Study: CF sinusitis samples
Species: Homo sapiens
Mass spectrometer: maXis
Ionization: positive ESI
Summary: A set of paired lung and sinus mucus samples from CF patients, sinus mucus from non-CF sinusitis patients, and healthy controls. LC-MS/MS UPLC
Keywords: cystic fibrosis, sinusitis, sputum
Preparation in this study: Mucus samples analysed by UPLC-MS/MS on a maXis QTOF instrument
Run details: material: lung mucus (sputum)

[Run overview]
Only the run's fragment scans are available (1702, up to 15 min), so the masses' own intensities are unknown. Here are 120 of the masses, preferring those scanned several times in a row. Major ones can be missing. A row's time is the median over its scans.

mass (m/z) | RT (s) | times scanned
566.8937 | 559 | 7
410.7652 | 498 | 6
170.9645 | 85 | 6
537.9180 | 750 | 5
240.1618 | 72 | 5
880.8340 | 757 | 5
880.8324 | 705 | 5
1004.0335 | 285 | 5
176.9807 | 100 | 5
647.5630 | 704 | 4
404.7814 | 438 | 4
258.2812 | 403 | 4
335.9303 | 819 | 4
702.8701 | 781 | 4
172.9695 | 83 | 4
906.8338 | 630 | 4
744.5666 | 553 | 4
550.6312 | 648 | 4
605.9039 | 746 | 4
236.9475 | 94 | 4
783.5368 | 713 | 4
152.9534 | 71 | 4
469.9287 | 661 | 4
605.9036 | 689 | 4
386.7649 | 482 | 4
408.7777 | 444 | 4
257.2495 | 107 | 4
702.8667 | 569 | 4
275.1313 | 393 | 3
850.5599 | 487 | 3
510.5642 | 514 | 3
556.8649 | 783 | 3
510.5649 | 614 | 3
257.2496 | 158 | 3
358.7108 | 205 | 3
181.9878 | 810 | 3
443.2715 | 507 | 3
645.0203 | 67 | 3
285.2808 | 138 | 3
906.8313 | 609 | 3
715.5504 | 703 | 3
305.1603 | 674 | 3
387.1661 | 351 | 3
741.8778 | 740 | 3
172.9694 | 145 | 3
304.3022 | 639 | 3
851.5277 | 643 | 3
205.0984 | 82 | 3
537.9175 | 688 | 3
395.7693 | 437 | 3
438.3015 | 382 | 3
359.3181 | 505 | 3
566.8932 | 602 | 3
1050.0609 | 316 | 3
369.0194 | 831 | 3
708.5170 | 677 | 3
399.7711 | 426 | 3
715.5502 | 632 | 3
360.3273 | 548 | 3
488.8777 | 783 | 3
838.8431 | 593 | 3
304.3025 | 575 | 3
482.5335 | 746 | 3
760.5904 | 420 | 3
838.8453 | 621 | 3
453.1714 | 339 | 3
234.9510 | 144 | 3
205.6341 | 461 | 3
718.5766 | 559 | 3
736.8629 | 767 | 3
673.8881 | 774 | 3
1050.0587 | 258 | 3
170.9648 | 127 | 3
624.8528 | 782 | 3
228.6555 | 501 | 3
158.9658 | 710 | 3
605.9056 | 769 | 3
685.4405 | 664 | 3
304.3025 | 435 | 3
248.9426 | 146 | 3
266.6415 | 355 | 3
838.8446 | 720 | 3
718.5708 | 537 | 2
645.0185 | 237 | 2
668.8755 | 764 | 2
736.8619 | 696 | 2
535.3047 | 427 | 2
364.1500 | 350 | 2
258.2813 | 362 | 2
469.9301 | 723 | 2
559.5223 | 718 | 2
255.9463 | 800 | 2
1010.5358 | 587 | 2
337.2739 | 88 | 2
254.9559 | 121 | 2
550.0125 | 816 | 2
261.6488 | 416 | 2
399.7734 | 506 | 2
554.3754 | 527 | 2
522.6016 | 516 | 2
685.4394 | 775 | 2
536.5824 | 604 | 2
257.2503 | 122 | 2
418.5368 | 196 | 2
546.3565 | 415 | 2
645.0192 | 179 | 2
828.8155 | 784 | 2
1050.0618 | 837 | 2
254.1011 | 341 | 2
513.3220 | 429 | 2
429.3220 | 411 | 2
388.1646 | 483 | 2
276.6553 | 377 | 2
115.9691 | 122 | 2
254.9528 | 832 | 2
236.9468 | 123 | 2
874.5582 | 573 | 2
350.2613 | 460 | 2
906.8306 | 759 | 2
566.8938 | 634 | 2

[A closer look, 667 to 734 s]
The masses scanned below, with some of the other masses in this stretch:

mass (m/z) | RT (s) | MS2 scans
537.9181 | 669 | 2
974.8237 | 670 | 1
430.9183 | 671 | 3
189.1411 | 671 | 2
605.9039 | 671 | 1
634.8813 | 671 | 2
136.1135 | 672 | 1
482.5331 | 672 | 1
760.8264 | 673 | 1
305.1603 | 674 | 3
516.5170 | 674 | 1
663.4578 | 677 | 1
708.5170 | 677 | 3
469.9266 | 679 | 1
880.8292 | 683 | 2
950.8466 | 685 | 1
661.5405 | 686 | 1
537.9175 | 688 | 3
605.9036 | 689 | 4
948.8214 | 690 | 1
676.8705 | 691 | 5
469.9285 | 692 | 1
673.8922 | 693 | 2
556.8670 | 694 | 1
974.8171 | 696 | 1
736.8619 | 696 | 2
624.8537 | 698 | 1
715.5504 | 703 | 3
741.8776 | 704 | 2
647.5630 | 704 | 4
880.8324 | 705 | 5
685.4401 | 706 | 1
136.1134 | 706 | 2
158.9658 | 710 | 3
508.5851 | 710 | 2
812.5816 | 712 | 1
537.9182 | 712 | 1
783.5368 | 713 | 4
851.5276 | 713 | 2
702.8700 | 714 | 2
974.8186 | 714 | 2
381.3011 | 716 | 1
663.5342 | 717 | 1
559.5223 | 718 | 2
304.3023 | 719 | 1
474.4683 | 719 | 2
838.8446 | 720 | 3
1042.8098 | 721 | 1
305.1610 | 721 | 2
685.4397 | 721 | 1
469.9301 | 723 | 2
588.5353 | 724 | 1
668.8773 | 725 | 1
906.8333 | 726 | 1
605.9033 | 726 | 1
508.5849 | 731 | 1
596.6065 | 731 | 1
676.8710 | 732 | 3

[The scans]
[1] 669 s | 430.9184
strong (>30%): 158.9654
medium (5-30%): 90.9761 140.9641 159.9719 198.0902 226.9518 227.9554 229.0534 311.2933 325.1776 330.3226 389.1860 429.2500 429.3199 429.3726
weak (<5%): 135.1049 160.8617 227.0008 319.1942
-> Reads as inorganic or metal-containing ion. Estimated probability 0.80.

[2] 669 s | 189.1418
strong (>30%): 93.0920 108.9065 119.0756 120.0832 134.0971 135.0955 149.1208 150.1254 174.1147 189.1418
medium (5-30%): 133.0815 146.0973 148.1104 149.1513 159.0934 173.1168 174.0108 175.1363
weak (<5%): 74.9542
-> No confident match or formula.

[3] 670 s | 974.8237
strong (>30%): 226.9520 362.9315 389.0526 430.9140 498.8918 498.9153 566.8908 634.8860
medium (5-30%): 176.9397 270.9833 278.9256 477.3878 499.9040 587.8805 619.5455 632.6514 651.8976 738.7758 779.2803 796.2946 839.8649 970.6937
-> Ion formula probably C63H108NO6+. Some main peaks are unassigned, so the spectrum may be mixed.

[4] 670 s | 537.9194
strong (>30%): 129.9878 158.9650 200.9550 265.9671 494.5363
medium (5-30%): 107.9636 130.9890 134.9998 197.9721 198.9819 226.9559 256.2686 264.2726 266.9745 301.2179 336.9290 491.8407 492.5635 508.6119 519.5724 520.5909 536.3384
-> Reads as inorganic or metal-containing ion. Estimated probability 0.65.

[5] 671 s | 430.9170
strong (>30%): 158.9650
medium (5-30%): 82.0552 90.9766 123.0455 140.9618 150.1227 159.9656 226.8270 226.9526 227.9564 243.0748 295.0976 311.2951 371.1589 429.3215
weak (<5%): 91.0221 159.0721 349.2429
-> Reads as salt cluster ion. Estimated probability 0.80.

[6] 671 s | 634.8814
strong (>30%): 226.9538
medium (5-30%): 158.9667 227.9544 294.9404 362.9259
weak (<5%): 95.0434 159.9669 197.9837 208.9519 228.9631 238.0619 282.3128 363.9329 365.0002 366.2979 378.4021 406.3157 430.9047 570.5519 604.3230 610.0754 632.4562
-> Reads as inorganic or metal-containing ion. Estimated probability 0.65.

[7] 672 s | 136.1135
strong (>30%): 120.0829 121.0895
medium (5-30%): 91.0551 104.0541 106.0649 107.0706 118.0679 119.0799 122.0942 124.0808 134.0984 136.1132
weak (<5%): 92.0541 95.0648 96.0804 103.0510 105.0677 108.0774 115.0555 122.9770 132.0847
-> Not annotated.

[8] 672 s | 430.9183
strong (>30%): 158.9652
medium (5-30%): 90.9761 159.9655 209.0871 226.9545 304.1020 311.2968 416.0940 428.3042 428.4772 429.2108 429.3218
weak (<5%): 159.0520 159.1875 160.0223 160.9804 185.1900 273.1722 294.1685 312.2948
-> Reads as inorganic or metal-containing ion. Estimated probability 0.80.

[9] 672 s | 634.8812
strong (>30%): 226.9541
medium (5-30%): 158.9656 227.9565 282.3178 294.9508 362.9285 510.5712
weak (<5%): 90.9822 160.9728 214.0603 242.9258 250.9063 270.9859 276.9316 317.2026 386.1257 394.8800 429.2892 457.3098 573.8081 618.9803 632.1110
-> Reads as salt cluster ion. Estimated probability 0.65.

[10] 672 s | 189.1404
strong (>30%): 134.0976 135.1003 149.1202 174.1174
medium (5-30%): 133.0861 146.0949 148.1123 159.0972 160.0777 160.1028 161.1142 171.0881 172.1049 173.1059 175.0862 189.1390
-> Composition C12H17N2+; not identified further. A better scan would help confirm this.

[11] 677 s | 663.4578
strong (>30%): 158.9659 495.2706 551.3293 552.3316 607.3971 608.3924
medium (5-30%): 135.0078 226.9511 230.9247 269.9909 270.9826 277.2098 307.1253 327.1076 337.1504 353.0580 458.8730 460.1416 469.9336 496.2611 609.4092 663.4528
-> [M+H]+ of C42H63O4P; a weak lead is Tris(2,4-di-tert-butylphenyl)phosphate, CC(C)(C)c1ccc(OP(=O)(Oc2ccc(C(C)(C)C)cc2C(C)(C)C)Oc2ccc(C(C)(C)C)cc2C(C)(C)C)c(C(C)(C)C)c1 or something close to it.

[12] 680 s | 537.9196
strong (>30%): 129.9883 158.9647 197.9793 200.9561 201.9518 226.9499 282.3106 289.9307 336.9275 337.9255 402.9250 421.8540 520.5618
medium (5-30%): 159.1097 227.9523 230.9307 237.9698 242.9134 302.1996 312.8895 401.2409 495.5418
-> Reads as inorganic or metal-containing ion. Estimated probability 0.65.

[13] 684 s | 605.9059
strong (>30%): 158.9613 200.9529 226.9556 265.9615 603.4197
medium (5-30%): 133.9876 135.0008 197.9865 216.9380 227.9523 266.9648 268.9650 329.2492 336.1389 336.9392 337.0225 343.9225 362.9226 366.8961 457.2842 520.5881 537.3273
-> Reads as inorganic or metal-containing ion. Estimated probability 0.65.

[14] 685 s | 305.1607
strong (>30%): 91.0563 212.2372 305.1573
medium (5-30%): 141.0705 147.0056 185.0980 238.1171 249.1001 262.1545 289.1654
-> Neutral losses: HNCO to 262.1545.

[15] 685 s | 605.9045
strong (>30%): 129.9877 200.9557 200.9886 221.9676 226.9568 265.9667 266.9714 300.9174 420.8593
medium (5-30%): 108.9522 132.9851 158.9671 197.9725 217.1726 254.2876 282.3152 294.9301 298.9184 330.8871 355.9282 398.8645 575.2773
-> Reads as inorganic or metal-containing ion. Estimated probability 0.65.

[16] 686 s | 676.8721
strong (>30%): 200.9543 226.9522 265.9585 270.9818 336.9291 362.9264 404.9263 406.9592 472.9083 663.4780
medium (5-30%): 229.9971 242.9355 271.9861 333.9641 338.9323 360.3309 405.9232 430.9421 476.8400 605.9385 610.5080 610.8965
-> Reads as inorganic or metal-containing ion. Estimated probability 0.65.

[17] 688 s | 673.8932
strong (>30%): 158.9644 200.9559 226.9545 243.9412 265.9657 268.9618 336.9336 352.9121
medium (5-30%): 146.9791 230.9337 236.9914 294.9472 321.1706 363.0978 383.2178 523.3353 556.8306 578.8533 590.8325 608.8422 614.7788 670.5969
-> Reads as inorganic or metal-containing ion. Estimated probability 0.65.

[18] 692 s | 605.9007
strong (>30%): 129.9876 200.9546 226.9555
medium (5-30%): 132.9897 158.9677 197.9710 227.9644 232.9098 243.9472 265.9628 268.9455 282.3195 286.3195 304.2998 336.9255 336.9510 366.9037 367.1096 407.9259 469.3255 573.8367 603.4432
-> Reads as inorganic or metal-containing ion. Estimated probability 0.65.

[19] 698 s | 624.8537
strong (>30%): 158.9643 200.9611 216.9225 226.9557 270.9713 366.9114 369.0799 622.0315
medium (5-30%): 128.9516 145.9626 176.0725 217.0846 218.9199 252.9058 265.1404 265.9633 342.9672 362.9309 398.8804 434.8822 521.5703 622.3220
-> Reads as inorganic or metal-containing ion. Estimated probability 0.65.

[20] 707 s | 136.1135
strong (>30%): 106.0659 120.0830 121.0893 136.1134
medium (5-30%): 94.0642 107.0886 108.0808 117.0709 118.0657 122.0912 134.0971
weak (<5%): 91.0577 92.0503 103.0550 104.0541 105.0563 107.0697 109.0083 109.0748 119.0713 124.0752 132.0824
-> Ion formula probably C9H14N+. This spectrum alone may not be enough to confirm it. Estimated probability 0.56.
Peak assignments:
- 136.1134 precursor
- 121.0893 C8H11N+•
- 108.0808 C7H10N+
- 106.0659 C7H8N+

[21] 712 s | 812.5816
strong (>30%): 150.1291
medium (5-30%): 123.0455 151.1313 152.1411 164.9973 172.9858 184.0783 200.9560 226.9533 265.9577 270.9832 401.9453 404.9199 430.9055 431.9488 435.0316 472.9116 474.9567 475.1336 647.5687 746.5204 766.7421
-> Not annotated.

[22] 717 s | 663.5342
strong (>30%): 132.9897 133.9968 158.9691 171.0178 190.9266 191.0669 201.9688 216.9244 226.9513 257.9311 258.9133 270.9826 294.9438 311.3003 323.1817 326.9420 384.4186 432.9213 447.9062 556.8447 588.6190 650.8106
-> Reads as inorganic or metal-containing ion. Estimated probability 0.65.

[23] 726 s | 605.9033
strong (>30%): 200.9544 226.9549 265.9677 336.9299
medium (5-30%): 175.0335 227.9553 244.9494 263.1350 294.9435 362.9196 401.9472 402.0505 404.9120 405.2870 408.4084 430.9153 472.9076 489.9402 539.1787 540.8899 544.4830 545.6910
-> Reads as inorganic or metal-containing ion. Estimated probability 0.65.

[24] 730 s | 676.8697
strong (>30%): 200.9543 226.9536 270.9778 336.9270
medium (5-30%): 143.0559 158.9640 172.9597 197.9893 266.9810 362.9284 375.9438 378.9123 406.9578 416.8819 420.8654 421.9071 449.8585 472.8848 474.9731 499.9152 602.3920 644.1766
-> Reads as inorganic or metal-containing ion. Estimated probability 0.65.

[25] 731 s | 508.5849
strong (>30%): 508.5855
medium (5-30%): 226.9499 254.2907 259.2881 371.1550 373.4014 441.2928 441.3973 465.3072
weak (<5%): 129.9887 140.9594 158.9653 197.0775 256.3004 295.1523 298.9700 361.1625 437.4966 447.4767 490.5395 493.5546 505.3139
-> Ion formula probably C35H74N+.

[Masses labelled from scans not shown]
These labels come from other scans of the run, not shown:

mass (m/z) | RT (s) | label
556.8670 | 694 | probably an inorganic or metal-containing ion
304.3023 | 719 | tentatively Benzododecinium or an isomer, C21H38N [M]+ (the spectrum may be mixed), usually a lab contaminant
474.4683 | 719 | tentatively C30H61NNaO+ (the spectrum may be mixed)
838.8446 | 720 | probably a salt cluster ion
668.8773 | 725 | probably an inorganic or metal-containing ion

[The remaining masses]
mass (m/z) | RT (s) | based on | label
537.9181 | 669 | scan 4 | probably an inorganic or metal-containing ion
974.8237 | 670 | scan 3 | tentatively C63H108NO6+ (the spectrum may be mixed)
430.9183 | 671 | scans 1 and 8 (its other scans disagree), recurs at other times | probably an inorganic or metal-containing ion (perhaps background, or a peak's tail)
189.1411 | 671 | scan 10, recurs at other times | probably C12H17N2+ (perhaps background, or a peak's tail)
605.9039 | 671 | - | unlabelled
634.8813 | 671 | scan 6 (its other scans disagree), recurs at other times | probably an inorganic or metal-containing ion (perhaps background, or a peak's tail)
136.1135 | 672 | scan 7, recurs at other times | unlabelled (perhaps background, or a peak's tail)
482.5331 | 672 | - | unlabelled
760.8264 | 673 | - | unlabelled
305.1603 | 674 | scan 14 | unlabelled
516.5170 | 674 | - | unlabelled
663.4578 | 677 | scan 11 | tentatively Tris(2,4-di-tert-butylphenyl)phosphate or an isomer, C42H63O4P [M+H]+, usually a lab contaminant
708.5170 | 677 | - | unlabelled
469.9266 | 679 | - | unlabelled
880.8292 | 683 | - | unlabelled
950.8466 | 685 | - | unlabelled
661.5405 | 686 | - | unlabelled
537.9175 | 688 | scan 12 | probably an inorganic or metal-containing ion
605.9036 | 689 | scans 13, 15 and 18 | probably an inorganic or metal-containing ion
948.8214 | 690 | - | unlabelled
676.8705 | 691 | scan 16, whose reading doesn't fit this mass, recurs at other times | unlabelled (perhaps background, or a peak's tail)
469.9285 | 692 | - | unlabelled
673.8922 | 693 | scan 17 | probably an inorganic or metal-containing ion
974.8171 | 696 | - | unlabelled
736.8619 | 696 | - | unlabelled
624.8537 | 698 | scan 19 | probably an inorganic or metal-containing ion
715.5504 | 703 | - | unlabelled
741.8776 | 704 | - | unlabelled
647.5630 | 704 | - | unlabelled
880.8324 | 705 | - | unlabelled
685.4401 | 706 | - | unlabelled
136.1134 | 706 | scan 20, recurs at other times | tentatively C9H14N+ (perhaps background, or a peak's tail)
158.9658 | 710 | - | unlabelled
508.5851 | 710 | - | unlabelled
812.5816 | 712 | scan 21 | unlabelled
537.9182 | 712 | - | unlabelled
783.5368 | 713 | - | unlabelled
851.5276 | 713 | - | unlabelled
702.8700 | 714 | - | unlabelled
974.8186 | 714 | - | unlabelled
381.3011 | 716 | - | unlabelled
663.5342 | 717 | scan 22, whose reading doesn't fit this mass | unlabelled
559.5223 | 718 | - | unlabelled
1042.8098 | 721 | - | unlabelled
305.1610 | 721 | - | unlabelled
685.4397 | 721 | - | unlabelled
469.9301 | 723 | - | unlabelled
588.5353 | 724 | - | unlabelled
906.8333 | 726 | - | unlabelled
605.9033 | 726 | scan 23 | probably an inorganic or metal-containing ion
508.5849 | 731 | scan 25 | tentatively C35H74N+
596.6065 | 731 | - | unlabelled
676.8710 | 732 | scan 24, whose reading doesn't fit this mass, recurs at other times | unlabelled (perhaps background, or a peak's tail)